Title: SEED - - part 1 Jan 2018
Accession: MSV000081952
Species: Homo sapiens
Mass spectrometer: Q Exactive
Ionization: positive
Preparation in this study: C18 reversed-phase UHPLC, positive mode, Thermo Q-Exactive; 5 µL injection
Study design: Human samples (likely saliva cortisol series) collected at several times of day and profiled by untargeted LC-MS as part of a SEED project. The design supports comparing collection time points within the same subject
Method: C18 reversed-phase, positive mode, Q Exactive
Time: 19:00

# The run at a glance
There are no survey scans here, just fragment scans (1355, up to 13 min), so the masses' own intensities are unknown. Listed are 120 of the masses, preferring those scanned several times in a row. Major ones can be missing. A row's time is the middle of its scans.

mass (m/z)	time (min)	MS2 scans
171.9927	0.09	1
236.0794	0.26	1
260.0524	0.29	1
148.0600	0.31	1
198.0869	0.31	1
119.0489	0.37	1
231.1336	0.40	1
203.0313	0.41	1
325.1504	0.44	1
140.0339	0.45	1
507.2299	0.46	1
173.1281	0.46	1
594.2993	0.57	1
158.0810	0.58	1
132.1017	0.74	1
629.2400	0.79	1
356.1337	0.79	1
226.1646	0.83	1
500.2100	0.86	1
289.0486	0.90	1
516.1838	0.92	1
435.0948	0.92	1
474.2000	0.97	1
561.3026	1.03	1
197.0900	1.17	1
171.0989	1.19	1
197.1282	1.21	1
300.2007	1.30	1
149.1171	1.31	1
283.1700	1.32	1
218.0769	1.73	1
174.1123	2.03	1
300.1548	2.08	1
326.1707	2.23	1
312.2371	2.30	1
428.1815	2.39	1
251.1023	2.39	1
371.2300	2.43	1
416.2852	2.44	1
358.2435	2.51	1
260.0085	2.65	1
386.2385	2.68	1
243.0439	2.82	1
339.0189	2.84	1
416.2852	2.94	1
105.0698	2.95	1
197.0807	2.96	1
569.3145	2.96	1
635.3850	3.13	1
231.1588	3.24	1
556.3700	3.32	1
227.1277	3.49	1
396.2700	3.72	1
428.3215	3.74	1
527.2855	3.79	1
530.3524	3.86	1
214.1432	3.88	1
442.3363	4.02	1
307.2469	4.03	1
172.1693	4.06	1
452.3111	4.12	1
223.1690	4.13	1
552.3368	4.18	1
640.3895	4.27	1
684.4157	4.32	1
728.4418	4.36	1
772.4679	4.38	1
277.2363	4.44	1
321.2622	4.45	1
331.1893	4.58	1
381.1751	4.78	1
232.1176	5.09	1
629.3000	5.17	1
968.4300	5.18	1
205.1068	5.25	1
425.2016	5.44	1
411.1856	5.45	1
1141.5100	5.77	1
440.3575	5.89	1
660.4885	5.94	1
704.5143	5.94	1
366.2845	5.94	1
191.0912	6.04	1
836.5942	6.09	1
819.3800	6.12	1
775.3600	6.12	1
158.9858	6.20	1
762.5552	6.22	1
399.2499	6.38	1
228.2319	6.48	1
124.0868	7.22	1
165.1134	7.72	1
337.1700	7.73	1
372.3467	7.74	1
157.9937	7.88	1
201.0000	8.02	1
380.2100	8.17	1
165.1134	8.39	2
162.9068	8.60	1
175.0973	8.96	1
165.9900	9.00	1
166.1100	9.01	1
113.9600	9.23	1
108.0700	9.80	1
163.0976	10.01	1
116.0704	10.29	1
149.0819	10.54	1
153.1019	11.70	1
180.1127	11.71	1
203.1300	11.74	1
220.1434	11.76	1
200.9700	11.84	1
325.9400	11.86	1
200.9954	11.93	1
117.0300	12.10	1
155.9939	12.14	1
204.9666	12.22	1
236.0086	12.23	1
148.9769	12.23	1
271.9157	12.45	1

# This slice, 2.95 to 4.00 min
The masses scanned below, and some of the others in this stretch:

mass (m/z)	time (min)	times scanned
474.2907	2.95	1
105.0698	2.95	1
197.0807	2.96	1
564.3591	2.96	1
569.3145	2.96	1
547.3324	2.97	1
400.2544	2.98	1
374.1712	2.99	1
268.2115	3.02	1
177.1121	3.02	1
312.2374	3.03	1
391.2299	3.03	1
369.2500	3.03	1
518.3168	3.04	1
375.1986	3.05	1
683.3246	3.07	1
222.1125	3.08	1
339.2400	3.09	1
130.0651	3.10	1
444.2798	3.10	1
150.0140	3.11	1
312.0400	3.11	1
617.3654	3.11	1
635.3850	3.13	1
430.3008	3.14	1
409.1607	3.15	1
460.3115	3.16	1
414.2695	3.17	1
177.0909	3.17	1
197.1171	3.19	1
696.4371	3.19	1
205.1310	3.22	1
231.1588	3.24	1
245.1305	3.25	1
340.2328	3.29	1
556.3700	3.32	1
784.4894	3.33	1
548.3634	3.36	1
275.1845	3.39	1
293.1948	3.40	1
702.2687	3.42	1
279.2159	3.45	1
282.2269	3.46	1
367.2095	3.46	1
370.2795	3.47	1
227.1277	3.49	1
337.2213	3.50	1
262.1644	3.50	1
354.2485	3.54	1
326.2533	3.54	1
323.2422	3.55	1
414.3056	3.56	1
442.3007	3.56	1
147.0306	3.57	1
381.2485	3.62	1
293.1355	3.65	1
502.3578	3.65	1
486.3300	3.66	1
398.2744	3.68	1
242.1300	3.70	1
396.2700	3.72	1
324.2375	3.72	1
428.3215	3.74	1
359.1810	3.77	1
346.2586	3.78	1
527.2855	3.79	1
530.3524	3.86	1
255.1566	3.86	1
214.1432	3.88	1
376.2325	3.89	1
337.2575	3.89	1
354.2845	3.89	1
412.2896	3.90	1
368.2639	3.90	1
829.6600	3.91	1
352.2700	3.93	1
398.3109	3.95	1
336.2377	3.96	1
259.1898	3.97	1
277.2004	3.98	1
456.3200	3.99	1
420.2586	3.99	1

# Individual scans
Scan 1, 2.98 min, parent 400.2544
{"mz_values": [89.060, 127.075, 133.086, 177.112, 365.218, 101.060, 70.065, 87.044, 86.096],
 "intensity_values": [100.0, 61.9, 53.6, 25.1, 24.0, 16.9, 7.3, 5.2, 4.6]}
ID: Ion C17H38NO9+, likely [M+NH4]+ of C17H34O9; structure open. Confidence 0.96.
Assigned peaks: m/z 87.044 C4H7O2+; m/z 89.060 C4H9O2+; m/z 101.060 C5H9O2+; m/z 127.075 C7H11O2+; m/z 133.086 C6H13O3+; m/z 177.112 C8H17O4+; m/z 365.218 C17H33O8+ (H2O + NH3 lost)

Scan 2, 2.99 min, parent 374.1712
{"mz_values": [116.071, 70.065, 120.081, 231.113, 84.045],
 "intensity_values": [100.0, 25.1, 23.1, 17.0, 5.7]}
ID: Tentatively O=C1CCC(C(=O)NC(Cc2ccccc2)C(=O)N2CCCC2C(=O)O)N1 or a related isomer (C19H23N3O5, [M+H]+). Confidence 0.62.
Assigned peaks: m/z 70.065 C4H8N+; m/z 84.045 C4H6NO+; m/z 116.071 C5H10NO2+; m/z 120.081 C8H10N+; m/z 231.113 C13H15N2O2+ (C6H9NO3 lost)

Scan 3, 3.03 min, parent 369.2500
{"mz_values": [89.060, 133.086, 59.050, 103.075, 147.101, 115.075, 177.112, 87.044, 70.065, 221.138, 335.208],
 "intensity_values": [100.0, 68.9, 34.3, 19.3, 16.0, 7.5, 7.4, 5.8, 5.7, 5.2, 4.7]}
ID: Ion C17H37O8+, likely [M+H]+ of C17H36O8; structure open. Confidence 0.96. Class: Organooxygen compounds.
Assigned peaks: m/z 59.050 C3H7O+; m/z 87.044 C4H7O2+; m/z 89.060 C4H9O2+; m/z 103.075 C5H11O2+; m/z 115.075 C6H11O2+; m/z 133.086 C6H13O3+; m/z 147.101 C7H15O3+; m/z 177.112 C8H17O4+ (C9H20O4 lost); m/z 221.138 C10H21O5+ (C7H16O3 lost)

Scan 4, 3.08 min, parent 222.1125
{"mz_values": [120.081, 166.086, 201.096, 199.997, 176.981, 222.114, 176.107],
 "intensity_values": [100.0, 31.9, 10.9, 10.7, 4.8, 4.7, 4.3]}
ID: C12H15NO3, [M+H]+, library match (level 2). SMILES CCC(=O)NC(Cc1ccccc1)C(=O)O.
Assigned peaks: m/z 120.081 C8H10N+ phenylalanine immonium; m/z 166.086 C9H12NO2+ (*NC(Cc1ccccc1)C(=O)O); m/z 176.107 C11H14NO+ (CH2O2 lost); m/z 222.114 precursor

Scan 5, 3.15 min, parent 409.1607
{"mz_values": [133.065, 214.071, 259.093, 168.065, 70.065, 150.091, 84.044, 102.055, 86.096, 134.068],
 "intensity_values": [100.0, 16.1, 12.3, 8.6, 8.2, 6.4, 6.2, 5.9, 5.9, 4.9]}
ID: Formula candidates: C19H25N2O8+, score 0.38. Small ions: 168.065 C8H10NO3+, 150.091 C9H12NO+, 102.055 C4H8NO2+, 86.096 C5H12N+, 84.044 C4H6NO+, 70.065 C4H8N+.

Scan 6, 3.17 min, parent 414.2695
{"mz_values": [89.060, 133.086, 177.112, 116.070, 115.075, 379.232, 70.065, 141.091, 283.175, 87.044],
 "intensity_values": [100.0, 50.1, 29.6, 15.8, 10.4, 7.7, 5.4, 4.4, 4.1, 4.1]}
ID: Ion formula C18H40NO9+; adduct and structure open. Confidence 0.99.
Assigned peaks: m/z 87.044 C4H7O2+; m/z 89.060 C4H9O2+; m/z 115.075 C6H11O2+; m/z 133.086 C6H13O3+; m/z 141.091 C8H13O2+; m/z 177.112 C8H17O4+; m/z 283.175 C12H27O7+ (C6H13NO2 lost); m/z 379.232 C18H35O8+ (H2O + NH3 lost)
Ranked candidates: C=COCCOCCOCCOCCOCCOCCOCCOCCO as [M+NH4]+: 0.45; NCCOCCOCCOCCOCCOCCOCCOCCOCCO as [M+H]+: 0.21; CCCC(=O)OCCOCCOCCOCCOCCOCCOCCO as [M+NH4]+: 0.04; not listed: 0.30

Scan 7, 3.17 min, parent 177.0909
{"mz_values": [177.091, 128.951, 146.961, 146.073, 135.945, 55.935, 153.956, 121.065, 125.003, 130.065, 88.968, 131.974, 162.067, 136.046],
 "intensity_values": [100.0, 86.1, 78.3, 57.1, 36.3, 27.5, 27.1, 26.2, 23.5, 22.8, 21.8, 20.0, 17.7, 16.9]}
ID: Best ion formula, uncertain: C11H13O2+. Much of the strong signal is not assigned to this ion.

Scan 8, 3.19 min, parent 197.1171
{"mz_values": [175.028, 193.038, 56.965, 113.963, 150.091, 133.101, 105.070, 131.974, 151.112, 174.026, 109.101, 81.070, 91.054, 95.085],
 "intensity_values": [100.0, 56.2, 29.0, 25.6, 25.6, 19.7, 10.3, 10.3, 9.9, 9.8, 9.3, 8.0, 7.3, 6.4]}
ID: Ion formula C11H17O3+; adduct and structure open. This ion alone may not settle the call. Much of the strong signal is not assigned to this ion.

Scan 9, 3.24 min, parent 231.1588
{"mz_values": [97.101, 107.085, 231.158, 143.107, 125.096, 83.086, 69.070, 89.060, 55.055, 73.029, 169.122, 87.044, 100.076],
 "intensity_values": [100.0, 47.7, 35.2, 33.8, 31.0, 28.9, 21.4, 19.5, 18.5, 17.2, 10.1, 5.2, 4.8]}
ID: Ion formula C12H23O4+; adduct and structure open. Confidence 1.00.
Assigned peaks: m/z 55.055 C4H7+ (C8H16O4 lost); m/z 69.070 C5H9+ (C7H14O4 lost); m/z 73.029 C3H5O2+ (C9H18O2 lost); m/z 83.086 C6H11+ (C6H12O4 lost); m/z 87.044 C4H7O2+ (C8H16O2 lost); m/z 89.060 C4H9O2+ (C8H14O2 lost); m/z 97.101 C7H13+ (C5H10O4 lost); m/z 107.085 C8H11+; m/z 125.096 C8H13O+ (C4H10O3 lost); m/z 143.107 C8H15O2+ (C4H8O2 lost); m/z 169.122 C10H17O2+ (C2H6O2 lost); m/z 231.158 precursor

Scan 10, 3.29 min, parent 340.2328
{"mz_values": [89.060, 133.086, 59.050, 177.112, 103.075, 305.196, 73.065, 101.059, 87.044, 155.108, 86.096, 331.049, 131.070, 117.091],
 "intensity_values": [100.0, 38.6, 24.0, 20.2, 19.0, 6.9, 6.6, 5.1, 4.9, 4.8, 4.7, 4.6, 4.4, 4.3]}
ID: Ion C15H34NO7+, likely [M+NH4]+ of C15H30O7; structure open. Confidence 0.92.
Assigned peaks: m/z 59.050 C3H7O+; m/z 73.065 C4H9O+; m/z 87.044 C4H7O2+; m/z 89.060 C4H9O2+; m/z 101.059 C5H9O2+; m/z 103.075 C5H11O2+; m/z 117.091 C6H13O2+; m/z 131.070 C6H11O3+; m/z 133.086 C6H13O3+; m/z 177.112 C8H17O4+ (C7H17NO3 lost); m/z 305.196 C15H29O6+ (H2O + NH3 lost)
Ranked candidates for C15H30O7 [M+NH4]+: C=CCOCCOCCOCCOCCOCCOCCO: 0.54; C=C(C)OCCOCCOCCOCCOCCOCCO: 0.04; not listed: 0.42

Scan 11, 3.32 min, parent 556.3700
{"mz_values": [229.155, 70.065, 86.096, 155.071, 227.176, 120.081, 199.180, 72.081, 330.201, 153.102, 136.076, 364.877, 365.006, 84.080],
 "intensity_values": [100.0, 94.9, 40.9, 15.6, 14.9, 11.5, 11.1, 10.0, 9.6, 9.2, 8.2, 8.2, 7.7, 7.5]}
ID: Ion C27H50N5O7+, likely [M+H]+ of C27H49N5O7; structure open. Confidence 0.93.
Assigned peaks: m/z 70.065 C4H8N+; m/z 72.081 C4H10N+; m/z 84.080 C5H10N+; m/z 86.096 C5H12N+; m/z 120.081 C8H10N+; m/z 136.076 C8H10NO+; m/z 153.102 C8H13N2O+; m/z 155.071 C8H11O3+; m/z 199.180 C11H23N2O+; m/z 227.176 C12H23N2O2+; m/z 229.155 C11H21N2O3+; m/z 330.201 C15H28N3O5+

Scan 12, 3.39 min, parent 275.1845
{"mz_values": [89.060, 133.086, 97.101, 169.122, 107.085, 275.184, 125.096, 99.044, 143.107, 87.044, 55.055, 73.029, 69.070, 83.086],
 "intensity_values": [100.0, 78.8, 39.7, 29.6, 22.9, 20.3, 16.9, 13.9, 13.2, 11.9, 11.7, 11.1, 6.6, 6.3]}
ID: Ion formula C14H27O5+; adduct and structure open. Confidence 1.00.
Assigned peaks: m/z 55.055 C4H7+; m/z 69.070 C5H9+; m/z 73.029 C3H5O2+; m/z 83.086 C6H11+ (C8H16O5 lost); m/z 87.044 C4H7O2+ (C10H20O3 lost); m/z 89.060 C4H9O2+ (C10H18O3 lost); m/z 97.101 C7H13+ (C7H14O5 lost); m/z 99.044 C5H7O2+ (C9H20O3 lost); m/z 107.085 C8H11+; m/z 125.096 C8H13O+ (C6H14O4 lost); m/z 133.086 C6H13O3+ (C8H14O2 lost); m/z 143.107 C8H15O2+ (C6H12O3 lost); m/z 169.122 C10H17O2+ (C4H10O3 lost); m/z 275.184 precursor
Ranked candidates for C14H28O6 [M+H-H2O]+: O=C(CCCCCCCO)OCCOCCOCCO (in silico): 0.09; CCCCCC(O)CC(=O)OCCOCCOCCO (in silico): 0.04; not listed: 0.87

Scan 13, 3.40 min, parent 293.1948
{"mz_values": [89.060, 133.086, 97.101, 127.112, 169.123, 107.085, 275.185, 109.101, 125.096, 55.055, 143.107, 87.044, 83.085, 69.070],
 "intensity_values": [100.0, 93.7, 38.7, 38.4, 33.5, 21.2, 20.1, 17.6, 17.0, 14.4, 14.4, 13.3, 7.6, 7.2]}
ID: Ion C14H29O6+, likely [M+H]+ of C14H28O6; structure open. Confidence 0.94.
Assigned peaks: m/z 55.055 C4H7+; m/z 69.070 C5H9+; m/z 83.085 C6H11+; m/z 87.044 C4H7O2+; m/z 89.060 C4H9O2+; m/z 97.101 C7H13+ (C7H16O6 lost); m/z 107.085 C8H11+; m/z 109.101 C8H13+; m/z 125.096 C8H13O+; m/z 127.112 C8H15O+ (C6H14O5 lost); m/z 133.086 C6H13O3+ (C8H16O3 lost); m/z 143.107 C8H15O2+ (C6H14O4 lost); m/z 275.185 C14H27O5+ (H2O lost)

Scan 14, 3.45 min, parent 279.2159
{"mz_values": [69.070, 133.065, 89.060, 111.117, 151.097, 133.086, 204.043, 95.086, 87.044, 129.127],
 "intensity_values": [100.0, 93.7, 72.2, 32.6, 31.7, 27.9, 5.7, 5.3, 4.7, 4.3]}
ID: Ion C14H31O5+, likely [M+H]+ of C14H30O5; structure open. Confidence 0.72.
Assigned peaks: m/z 69.070 C5H9+; m/z 87.044 C4H7O2+; m/z 89.060 C4H9O2+ (C10H22O3 lost); m/z 95.086 C7H11+; m/z 111.117 C8H15+; m/z 129.127 C8H17O+ (C6H14O4 lost); m/z 133.086 C6H13O3+ (C8H18O2 lost); m/z 151.097 C6H15O4+ (C8H16O lost)
Ranked candidates for C14H30O5 [M+H]+: 8-[2-[2-(2-hydroxyethoxy)ethoxy]ethoxy]octan-1-ol, OCCCCCCCCOCCOCCOCCO: 0.16; 1-[2-[2-(2-hydroxyethoxy)ethoxy]ethoxy]octan-2-ol, CCCCCCC(O)COCCOCCOCCO: 0.08; not listed: 0.76

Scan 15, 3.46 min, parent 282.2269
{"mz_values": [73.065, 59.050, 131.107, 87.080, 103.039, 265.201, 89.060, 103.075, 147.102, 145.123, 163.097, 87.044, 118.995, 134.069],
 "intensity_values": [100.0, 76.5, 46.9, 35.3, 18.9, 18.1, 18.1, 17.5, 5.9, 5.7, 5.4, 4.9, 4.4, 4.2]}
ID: Ion C13H32NO5+, likely [M+NH4]+ of C13H28O5; structure open. Confidence 0.95.
Assigned peaks: m/z 59.050 C3H7O+; m/z 73.065 C4H9O+; m/z 87.044 C4H7O2+; m/z 87.080 C5H11O+; m/z 89.060 C4H9O2+; m/z 103.039 C4H7O3+; m/z 103.075 C5H11O2+; m/z 131.107 C7H15O2+; m/z 145.123 C8H17O2+; m/z 147.102 C7H15O3+; m/z 265.201 C13H29O5+ (NH3 lost)
Ranked candidates for C13H28O5 [M+NH4]+: 3-[3-[3-(3-methoxypropoxy)propoxy]propoxy]propan-1-ol, COCCCOCCCOCCCOCCCO: 0.13; CCOCCOCCCOCCCOCCOC (in silico): 0.05; COCCCOCCCOCCCOCCOC (in silico): 0.03; not listed: 0.79

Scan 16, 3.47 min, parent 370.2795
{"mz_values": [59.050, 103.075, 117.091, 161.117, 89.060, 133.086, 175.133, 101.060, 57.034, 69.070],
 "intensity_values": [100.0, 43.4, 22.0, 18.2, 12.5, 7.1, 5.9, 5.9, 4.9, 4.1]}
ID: Ion C17H40NO7+, likely [M+NH4]+ of C17H36O7; structure open. Confidence 0.96.
Assigned peaks: m/z 57.034 C3H5O+; m/z 59.050 C3H7O+; m/z 69.070 C5H9+; m/z 89.060 C4H9O2+; m/z 101.060 C5H9O2+; m/z 103.075 C5H11O2+; m/z 117.091 C6H13O2+; m/z 133.086 C6H13O3+; m/z 161.117 C8H17O3+; m/z 175.133 C9H19O3+
Ranked candidates for C17H36O7 [M+NH4]+: CC(O)COC(C)COC(C)COC(C)COC(C)COCCO (in silico): 0.10; CC(CO)OCC(C)OCC(C)OCC(C)OCC(C)OCCO (in silico): 0.03; not listed: 0.87

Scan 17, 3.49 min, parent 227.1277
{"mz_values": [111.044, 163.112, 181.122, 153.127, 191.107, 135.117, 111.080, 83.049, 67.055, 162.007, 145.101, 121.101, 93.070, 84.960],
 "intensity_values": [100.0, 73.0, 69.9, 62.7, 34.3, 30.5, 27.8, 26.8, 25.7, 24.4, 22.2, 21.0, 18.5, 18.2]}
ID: The ion is best explained as C12H19O4+.
Assigned peaks: m/z 67.055 C5H7+ (C7H12O4 lost); m/z 83.049 C5H7O+ (C7H12O3 lost); m/z 93.070 C7H9+ (C5H10O4 lost); m/z 111.044 C6H7O2+ (C6H12O2 lost); m/z 111.080 C7H11O+ (C5H8O3 lost); m/z 121.101 C9H13+ (C3H6O4 lost); m/z 135.117 C10H15+ (C2H4O4 lost); m/z 145.101 C11H13+; m/z 153.127 C10H17O+ (C2H2O3 lost); m/z 163.112 C11H15O+ (CH2O2 + H2O lost); m/z 181.122 C11H17O2+ (CH2O2 lost); m/z 191.107 C12H15O2+ (2 H2O lost)

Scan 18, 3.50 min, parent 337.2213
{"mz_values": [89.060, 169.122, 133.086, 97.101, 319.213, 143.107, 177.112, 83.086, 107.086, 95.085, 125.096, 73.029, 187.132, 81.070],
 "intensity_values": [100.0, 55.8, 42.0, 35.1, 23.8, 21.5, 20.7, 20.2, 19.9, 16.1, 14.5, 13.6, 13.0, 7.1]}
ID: Ion C16H33O7+, likely [M+H]+ of C16H32O7; structure open. Confidence 0.95.
Assigned peaks: m/z 73.029 C3H5O2+; m/z 81.070 C6H9+; m/z 83.086 C6H11+; m/z 89.060 C4H9O2+; m/z 95.085 C7H11+; m/z 97.101 C7H13+; m/z 107.086 C8H11+; m/z 125.096 C8H13O+; m/z 133.086 C6H13O3+; m/z 143.107 C8H15O2+ (C8H18O5 lost); m/z 169.122 C10H17O2+; m/z 177.112 C8H17O4+ (C8H16O3 lost); m/z 187.132 C10H19O3+ (C6H14O4 lost); m/z 319.213 C16H31O6+ (H2O lost)

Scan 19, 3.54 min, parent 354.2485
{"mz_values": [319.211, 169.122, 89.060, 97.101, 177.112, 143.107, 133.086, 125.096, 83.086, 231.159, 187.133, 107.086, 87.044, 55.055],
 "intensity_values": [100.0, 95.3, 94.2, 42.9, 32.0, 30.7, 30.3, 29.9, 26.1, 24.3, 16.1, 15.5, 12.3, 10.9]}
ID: Comes out with scan 18, and together they fit one molecule, C16H32O7, as [M+H]+ there and [M+NH4]+ here. That would make the ion C16H36NO7+.
Assigned peaks: m/z 55.055 C4H7+; m/z 83.086 C6H11+; m/z 87.044 C4H7O2+; m/z 89.060 C4H9O2+; m/z 97.101 C7H13+; m/z 107.086 C8H11+; m/z 125.096 C8H13O+; m/z 133.086 C6H13O3+; m/z 143.107 C8H15O2+; m/z 169.122 C10H17O2+; m/z 177.112 C8H17O4+ (C8H19NO3 lost); m/z 187.133 C10H19O3+; m/z 319.211 C16H31O6+ (H2O + NH3 lost)

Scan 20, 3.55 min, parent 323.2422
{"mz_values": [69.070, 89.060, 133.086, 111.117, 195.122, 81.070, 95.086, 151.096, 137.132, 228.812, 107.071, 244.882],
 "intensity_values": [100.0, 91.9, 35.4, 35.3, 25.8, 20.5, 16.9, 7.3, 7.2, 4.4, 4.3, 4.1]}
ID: Best ion formula, uncertain: C16H35O6+. Confidence 0.50.
Assigned peaks: m/z 69.070 C5H9+; m/z 81.070 C6H9+; m/z 89.060 C4H9O2+; m/z 95.086 C7H11+; m/z 107.071 C4H11O3+; m/z 111.117 C8H15+; m/z 133.086 C6H13O3+ (C10H22O3 lost); m/z 137.132 C10H17+; m/z 151.096 C6H15O4+ (C10H20O2 lost); m/z 195.122 C8H19O5+ (C8H16O lost)

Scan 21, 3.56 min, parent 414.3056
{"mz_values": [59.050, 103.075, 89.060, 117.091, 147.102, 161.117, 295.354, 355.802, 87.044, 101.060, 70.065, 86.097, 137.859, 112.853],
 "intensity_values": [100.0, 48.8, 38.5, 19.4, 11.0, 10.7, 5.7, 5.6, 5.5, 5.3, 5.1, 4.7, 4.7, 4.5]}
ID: Ion C19H44NO8+, likely [M+NH4]+ of C19H40O8; structure open. Confidence 0.96. Class: Organooxygen compounds.
Assigned peaks: m/z 59.050 C3H7O+; m/z 87.044 C4H7O2+; m/z 89.060 C4H9O2+; m/z 101.060 C5H9O2+; m/z 103.075 C5H11O2+; m/z 117.091 C6H13O2+; m/z 147.102 C7H15O3+; m/z 161.117 C8H17O3+
Ranked candidates for C19H40O8 [M+NH4]+: CC(CO)OCC(C)OCC(C)OCC(C)OCC(C)OCCOCCO (in silico): 0.08; CC(O)COC(C)COC(C)COC(C)COC(C)COCCOCCO (in silico): 0.03; not listed: 0.89

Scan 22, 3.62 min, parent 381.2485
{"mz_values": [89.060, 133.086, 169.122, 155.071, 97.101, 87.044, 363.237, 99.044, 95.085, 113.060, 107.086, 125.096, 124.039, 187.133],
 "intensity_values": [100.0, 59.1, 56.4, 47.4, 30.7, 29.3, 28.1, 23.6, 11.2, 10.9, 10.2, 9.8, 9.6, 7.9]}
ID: Formula candidates: C18H37O8+, score 0.85; C19H33N4O4+, score 0.15. If right, neutral C18H36O8, [M+H]+. If C18H37O8+: fragment formulas: 363.237 C18H35O7+, 187.133 C10H19O3+, 169.122 C10H17O2+, 155.071 C8H11O3+, 133.086 C6H13O3+, 125.096 C8H13O+, 113.060 C6H9O2+, 107.086 C8H11+, 99.044 C5H7O2+, 97.101 C7H13+, 95.085 C7H11+, 89.060 C4H9O2+, 87.044 C4H7O2+.

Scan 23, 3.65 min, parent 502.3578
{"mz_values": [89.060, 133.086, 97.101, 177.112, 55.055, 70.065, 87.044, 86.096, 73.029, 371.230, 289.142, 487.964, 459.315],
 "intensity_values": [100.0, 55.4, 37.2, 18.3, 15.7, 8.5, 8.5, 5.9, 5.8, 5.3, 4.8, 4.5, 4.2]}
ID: Ion C23H52NO10+, likely [M+NH4]+ of C23H48O10; structure open. Confidence 0.86.
Assigned peaks: m/z 55.055 C4H7+; m/z 73.029 C3H5O2+; m/z 87.044 C4H7O2+; m/z 89.060 C4H9O2+; m/z 97.101 C7H13+; m/z 133.086 C6H13O3+; m/z 177.112 C8H17O4+
Ranked candidates for C23H48O10 [M+NH4]+: CC(CO)OCC(C)OCC(C)OCC(C)OCC(C)OCCOCCOCCOCCO (in silico): 0.09; CC(O)COC(C)COC(C)COC(C)COC(C)COCCOCCOCCOCCO (in silico): 0.08; not listed: 0.83

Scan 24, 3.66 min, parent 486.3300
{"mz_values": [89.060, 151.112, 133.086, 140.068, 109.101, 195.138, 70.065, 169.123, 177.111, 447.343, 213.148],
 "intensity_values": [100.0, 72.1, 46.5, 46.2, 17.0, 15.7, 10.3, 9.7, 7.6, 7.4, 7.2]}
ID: Small ions: 169.123 C10H17O2+, 151.112 C10H15O+, 133.086 C6H13O3+, 109.101 C8H13+, 89.060 C4H9O2+, 70.065 C4H8N+. Possible markers: 133.086 (polyethylene glycol unit), 89.060 (polyethylene glycol unit).

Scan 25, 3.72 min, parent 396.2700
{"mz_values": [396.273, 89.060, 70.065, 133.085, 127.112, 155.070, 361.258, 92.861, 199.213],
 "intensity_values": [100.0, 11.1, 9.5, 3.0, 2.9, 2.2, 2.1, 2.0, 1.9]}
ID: Small ions: 127.112 C8H15O+, 89.060 C4H9O2+, 70.065 C4H8N+. Possible markers: 89.060 (polyethylene glycol unit), 70.065 (proline immonium).

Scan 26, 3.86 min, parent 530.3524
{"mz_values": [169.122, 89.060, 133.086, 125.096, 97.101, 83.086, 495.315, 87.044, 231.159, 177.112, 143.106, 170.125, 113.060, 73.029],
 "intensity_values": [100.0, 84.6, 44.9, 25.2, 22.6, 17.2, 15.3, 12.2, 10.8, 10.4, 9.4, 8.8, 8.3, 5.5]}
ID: Ion C24H52NO11+, likely [M+NH4]+ of C24H48O11; structure open. Confidence 0.97.
Assigned peaks: m/z 73.029 C3H5O2+; m/z 83.086 C6H11+; m/z 87.044 C4H7O2+; m/z 89.060 C4H9O2+; m/z 97.101 C7H13+; m/z 113.060 C6H9O2+; m/z 125.096 C8H13O+; m/z 133.086 C6H13O3+; m/z 143.106 C8H15O2+; m/z 169.122 C10H17O2+; m/z 177.112 C8H17O4+; m/z 231.159 C12H23O4+; m/z 495.315 C24H47O10+ (H2O + NH3 lost)

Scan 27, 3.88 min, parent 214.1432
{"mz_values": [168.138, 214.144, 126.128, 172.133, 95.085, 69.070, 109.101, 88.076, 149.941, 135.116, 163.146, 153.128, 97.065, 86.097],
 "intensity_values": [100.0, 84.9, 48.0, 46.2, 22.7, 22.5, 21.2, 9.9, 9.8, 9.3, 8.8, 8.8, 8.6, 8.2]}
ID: Ion C11H20NO3+, likely [M+H]+ of C11H19NO3; structure open. Confidence 0.88.
Assigned peaks: m/z 69.070 C5H9+ (C6H11NO3 lost); m/z 86.097 C5H12N+ (C6H8O3 lost); m/z 88.076 C4H10NO+ (C7H10O2 lost); m/z 95.085 C7H11+ (C4H9NO3 lost); m/z 97.065 C6H9O+ (C5H11NO2 lost); m/z 109.101 C8H13+ (C3H7NO3 lost); m/z 126.128 C8H16N+ (C3H4O3 lost); m/z 135.116 C10H15+ (CH5NO3 lost); m/z 153.128 C10H17O+ (CH3NO2 lost); m/z 168.138 C10H18NO+ (CH2O2 lost); m/z 172.133 C9H18NO2+ (C2H2O lost); m/z 214.144 precursor

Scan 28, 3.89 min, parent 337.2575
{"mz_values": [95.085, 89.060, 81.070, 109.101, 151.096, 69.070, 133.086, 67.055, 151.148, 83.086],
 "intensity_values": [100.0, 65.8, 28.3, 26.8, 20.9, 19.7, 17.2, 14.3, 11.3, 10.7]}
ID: Formula candidates: C17H37O6+, score 0.89. If right, neutral C17H36O6, [M+H]+. If C17H37O6+: fragments: 151.148 C11H19+, 151.096 C6H15O4+, 133.086 C6H13O3+, 109.101 C8H13+, 95.085 C7H11+, 89.060 C4H9O2+, 83.086 C6H11+, 81.070 C6H9+, 69.070 C5H9+, 67.055 C5H7+.

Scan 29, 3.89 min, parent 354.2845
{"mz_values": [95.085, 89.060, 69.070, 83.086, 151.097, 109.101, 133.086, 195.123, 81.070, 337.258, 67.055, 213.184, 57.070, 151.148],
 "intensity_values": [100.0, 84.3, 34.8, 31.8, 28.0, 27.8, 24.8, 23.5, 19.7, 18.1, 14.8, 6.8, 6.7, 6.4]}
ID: Best ion formula, uncertain: C17H40NO6+. Confidence 0.67.
Assigned peaks: m/z 57.070 C4H9+; m/z 67.055 C5H7+; m/z 69.070 C5H9+; m/z 81.070 C6H9+; m/z 83.086 C6H11+; m/z 89.060 C4H9O2+; m/z 95.085 C7H11+; m/z 109.101 C8H13+; m/z 133.086 C6H13O3+; m/z 151.097 C6H15O4+; m/z 151.148 C11H19+; m/z 195.123 C8H19O5+ (C9H21NO lost); m/z 337.258 C17H37O6+ (NH3 lost)

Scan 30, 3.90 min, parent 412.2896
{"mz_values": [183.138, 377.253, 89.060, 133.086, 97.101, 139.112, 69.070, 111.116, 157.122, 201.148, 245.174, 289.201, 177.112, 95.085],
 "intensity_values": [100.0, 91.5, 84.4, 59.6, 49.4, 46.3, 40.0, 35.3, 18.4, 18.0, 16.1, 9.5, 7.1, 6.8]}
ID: Ion C19H42NO8+, likely [M+NH4]+ of C19H38O8; structure open. Confidence 0.95.
Assigned peaks: m/z 69.070 C5H9+; m/z 89.060 C4H9O2+; m/z 95.085 C7H11+; m/z 97.101 C7H13+; m/z 111.116 C8H15+; m/z 133.086 C6H13O3+; m/z 139.112 C9H15O+; m/z 157.122 C9H17O2+; m/z 177.112 C8H17O4+; m/z 183.138 C11H19O2+; m/z 201.148 C11H21O3+; m/z 377.253 C19H37O7+ (H2O + NH3 lost)

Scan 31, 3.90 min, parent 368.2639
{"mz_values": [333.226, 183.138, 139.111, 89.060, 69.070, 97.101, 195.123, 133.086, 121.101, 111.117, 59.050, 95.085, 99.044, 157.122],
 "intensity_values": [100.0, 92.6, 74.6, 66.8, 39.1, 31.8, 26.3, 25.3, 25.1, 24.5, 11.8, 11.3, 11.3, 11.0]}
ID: Ion C17H38NO7+, likely [M+NH4]+ of C17H34O7; structure open. Confidence 0.96.
Assigned peaks: m/z 59.050 C3H7O+; m/z 69.070 C5H9+; m/z 89.060 C4H9O2+; m/z 95.085 C7H11+; m/z 97.101 C7H13+; m/z 99.044 C5H7O2+; m/z 111.117 C8H15+; m/z 121.101 C9H13+; m/z 133.086 C6H13O3+; m/z 139.111 C9H15O+; m/z 157.122 C9H17O2+; m/z 183.138 C11H19O2+; m/z 195.123 C8H19O5+ (C9H19NO2 lost); m/z 333.226 C17H33O6+ (H2O + NH3 lost)

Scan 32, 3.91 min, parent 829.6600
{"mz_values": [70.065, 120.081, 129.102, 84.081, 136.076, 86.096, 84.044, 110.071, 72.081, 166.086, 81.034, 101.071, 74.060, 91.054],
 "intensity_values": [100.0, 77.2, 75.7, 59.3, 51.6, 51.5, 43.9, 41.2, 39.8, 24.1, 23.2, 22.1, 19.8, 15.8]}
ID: Small ions: 136.076 C8H10NO+, 129.102 C6H13N2O+, 120.081 C8H10N+, 110.071 C5H8N3+, 101.071 C4H9N2O+, 91.054 C7H7+, 86.096 C5H12N+, 84.081 C5H10N+, 84.044 C4H6NO+, 81.034 C5H5O+, 74.060 C3H8NO+, 72.081 C4H10N+, 70.065 C4H8N+. Possible markers: 136.076 (tyrosine immonium), 120.081 (phenylalanine immonium), 110.071 (histidine immonium).

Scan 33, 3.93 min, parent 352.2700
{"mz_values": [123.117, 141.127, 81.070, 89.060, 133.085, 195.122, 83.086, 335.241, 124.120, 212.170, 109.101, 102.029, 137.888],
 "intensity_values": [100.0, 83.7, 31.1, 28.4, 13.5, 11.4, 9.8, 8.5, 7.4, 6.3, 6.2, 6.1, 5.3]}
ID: Formula candidates: C17H38NO6+, score 0.51. If right, neutral C17H34O6, [M+NH4]+. If C17H38NO6+: fragment formulas: 335.241 C17H35O6+, 195.122 C8H19O5+, 141.127 C9H17O+, 133.085 C6H13O3+, 123.117 C9H15+, 109.101 C8H13+, 89.060 C4H9O2+, 83.086 C6H11+, 81.070 C6H9+.

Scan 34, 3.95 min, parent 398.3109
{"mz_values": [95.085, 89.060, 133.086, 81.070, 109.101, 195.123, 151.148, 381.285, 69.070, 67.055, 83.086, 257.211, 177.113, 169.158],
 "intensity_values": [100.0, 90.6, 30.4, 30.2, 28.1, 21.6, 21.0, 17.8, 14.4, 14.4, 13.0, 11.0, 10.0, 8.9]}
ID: Losses from the precursor: NH3 to 381.285. Small ions: 151.148 C11H19+, 133.086 C6H13O3+, 109.101 C8H13+, 95.085 C7H11+, 89.060 C4H9O2+, 83.086 C6H11+, 81.070 C6H9+, 69.070 C5H9+, 67.055 C5H7+. Possible markers: 133.086 (polyethylene glycol unit), 89.060 (polyethylene glycol unit).

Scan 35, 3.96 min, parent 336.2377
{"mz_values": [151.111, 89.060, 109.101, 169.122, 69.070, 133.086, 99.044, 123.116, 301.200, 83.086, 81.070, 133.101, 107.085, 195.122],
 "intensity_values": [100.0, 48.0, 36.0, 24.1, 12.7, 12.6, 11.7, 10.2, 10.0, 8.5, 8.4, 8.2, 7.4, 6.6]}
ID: Best ion formula, uncertain: C16H34NO6+. Confidence 0.79.
Assigned peaks: m/z 69.070 C5H9+; m/z 81.070 C6H9+; m/z 83.086 C6H11+; m/z 89.060 C4H9O2+; m/z 99.044 C5H7O2+; m/z 107.085 C8H11+; m/z 109.101 C8H13+; m/z 123.116 C9H15+; m/z 133.086 C6H13O3+; m/z 133.101 C10H13+; m/z 151.111 C10H15O+; m/z 169.122 C10H17O2+; m/z 195.122 C8H19O5+ (C8H15NO lost); m/z 301.200 C16H29O5+ (H2O + NH3 lost)

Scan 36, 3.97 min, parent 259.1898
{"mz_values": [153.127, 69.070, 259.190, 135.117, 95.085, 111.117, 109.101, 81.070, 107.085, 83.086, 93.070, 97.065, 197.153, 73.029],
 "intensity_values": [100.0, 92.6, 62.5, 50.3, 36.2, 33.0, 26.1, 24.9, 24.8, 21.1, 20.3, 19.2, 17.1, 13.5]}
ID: Best ion formula, uncertain: C14H27O4+. Confidence 0.54.
Assigned peaks: m/z 69.070 C5H9+ (C9H18O4 lost); m/z 73.029 C3H5O2+ (C11H22O2 lost); m/z 81.070 C6H9+ (C8H18O4 lost); m/z 83.086 C6H11+ (C8H16O4 lost); m/z 93.070 C7H9+; m/z 95.085 C7H11+ (C7H16O4 lost); m/z 97.065 C6H9O+ (C8H18O3 lost); m/z 107.085 C8H11+; m/z 109.101 C8H13+ (C6H14O4 lost); m/z 111.117 C8H15+ (C6H12O4 lost); m/z 135.117 C10H15+; m/z 153.127 C10H17O+ (C4H10O3 lost); m/z 197.153 C12H21O2+ (C2H6O2 lost); m/z 259.190 precursor

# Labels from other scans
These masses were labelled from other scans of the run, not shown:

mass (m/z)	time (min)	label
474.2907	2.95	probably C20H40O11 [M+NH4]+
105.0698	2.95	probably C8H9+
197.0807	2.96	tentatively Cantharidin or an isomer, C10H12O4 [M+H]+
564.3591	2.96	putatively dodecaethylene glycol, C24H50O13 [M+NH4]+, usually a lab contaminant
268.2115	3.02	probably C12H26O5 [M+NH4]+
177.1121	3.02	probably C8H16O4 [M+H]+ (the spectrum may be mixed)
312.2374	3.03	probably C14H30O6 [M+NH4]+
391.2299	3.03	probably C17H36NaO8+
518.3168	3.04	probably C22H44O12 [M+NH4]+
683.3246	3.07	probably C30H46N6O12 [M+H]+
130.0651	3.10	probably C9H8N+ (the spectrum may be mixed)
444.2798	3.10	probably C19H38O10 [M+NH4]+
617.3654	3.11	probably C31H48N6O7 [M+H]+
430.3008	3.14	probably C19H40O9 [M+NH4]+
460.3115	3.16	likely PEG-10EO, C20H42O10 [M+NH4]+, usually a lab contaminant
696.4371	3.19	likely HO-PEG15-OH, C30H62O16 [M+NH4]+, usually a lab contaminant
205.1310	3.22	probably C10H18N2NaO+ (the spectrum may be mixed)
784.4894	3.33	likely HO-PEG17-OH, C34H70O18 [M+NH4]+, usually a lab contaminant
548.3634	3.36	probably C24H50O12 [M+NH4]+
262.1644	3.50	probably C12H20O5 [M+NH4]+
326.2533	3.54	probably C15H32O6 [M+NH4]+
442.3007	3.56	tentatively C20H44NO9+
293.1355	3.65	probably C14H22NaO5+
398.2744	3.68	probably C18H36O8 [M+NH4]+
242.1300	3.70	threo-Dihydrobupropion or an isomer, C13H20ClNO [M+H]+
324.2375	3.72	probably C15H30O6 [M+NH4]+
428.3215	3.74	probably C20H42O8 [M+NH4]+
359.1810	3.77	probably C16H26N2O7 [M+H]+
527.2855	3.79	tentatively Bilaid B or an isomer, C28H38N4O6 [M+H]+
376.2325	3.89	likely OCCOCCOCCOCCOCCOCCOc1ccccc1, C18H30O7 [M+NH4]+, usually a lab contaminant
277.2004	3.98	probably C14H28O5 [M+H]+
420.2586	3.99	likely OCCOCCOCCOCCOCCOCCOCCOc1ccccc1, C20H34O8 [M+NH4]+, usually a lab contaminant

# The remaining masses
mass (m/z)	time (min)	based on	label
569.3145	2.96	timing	probably [M+Na]+ of the molecule that gives 564.3591 (putatively dodecaethylene glycol), usually a lab contaminant
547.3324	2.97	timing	probably [M+H]+ of the molecule that gives 564.3591 (putatively dodecaethylene glycol), usually a lab contaminant
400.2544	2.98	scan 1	probably C17H34O9 [M+NH4]+
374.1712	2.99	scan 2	tentatively O=C1CCC(C(=O)NC(Cc2ccccc2)C(=O)N2CCCC2C(=O)O)N1 or an isomer, C19H23N3O5 [M+H]+
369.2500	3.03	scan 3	probably C17H36O8 [M+H]+
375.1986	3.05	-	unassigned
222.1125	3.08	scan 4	putatively CCC(=O)NC(Cc1ccccc1)C(=O)O, C12H15NO3 [M+H]+
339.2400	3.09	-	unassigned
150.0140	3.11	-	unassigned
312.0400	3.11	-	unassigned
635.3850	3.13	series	likely an ethoxylated polymer, in a series with steps of C2H4O
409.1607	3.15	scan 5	unassigned
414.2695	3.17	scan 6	C18H40NO9+
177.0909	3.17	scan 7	tentatively C11H13O2+ (the spectrum may be mixed)
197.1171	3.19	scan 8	probably C11H17O3+ (the spectrum may be mixed)
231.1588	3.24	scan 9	C12H23O4+
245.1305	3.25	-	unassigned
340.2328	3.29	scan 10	probably C15H30O7 [M+NH4]+
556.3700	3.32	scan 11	probably C27H49N5O7 [M+H]+
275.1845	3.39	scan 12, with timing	probably [M+H-H2O]+ of the molecule that gives 293.1948 (C14H28O6)
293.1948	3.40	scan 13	probably C14H28O6 [M+H]+
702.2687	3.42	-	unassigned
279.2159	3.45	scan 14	probably C14H30O5 [M+H]+
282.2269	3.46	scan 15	probably C13H28O5 [M+NH4]+
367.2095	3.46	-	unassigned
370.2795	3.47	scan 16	probably C17H36O7 [M+NH4]+
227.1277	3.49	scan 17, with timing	probably [M+H-H2O]+ of the molecule that gives 262.1644 (C12H20O5)
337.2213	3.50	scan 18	probably C16H32O7 [M+H]+
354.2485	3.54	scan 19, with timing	probably [M+NH4]+ of the molecule that gives 337.2213 (C16H32O7)
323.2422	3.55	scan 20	tentatively C16H35O6+
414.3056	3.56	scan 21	probably C19H40O8 [M+NH4]+
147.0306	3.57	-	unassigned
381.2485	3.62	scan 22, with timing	probably [M+H]+ of the molecule that gives 398.2744 (C18H36O8)
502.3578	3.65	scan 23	probably C23H48O10 [M+NH4]+
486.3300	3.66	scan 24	unassigned
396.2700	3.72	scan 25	unassigned
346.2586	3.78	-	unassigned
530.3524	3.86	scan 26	probably C24H48O11 [M+NH4]+
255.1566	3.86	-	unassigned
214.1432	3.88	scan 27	probably C11H19NO3 [M+H]+
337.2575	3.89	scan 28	unassigned
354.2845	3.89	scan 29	tentatively C17H40NO6+
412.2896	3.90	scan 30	probably C19H38O8 [M+NH4]+
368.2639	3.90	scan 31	probably C17H34O7 [M+NH4]+
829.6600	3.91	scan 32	unassigned
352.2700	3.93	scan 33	unassigned
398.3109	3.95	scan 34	unassigned
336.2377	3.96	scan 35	tentatively C16H34NO6+
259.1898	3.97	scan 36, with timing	probably [M+H-H2O]+ of the molecule that gives 277.2004 (C14H28O5)
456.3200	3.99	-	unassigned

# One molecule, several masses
- At 2.96 min, 3 masses probably come from one molecule, putatively dodecaethylene glycol (C24H50O13), usually a lab contaminant: 564.3591 [M+NH4]+, 547.3324 [M+H]+ and 569.3145 [M+Na]+.
- At 3.40 min, 2 masses probably come from one molecule, C14H28O6: 293.1948 [M+H]+ and 275.1845 [M+H-H2O]+.
- At 3.50 min, 2 masses probably come from one molecule, C16H32O7: 337.2213 [M+H]+ and 354.2485 [M+NH4]+.
- At 3.50 min, 2 masses probably come from one molecule, C12H20O5: 262.1644 [M+NH4]+ and 227.1277 [M+H-H2O]+.
- At 3.68 min, 2 masses probably come from one molecule, C18H36O8: 398.2744 [M+NH4]+ and 381.2485 [M+H]+.
- At 3.98 min, 2 masses probably come from one molecule, C14H28O5: 277.2004 [M+H]+ and 259.1898 [M+H-H2O]+.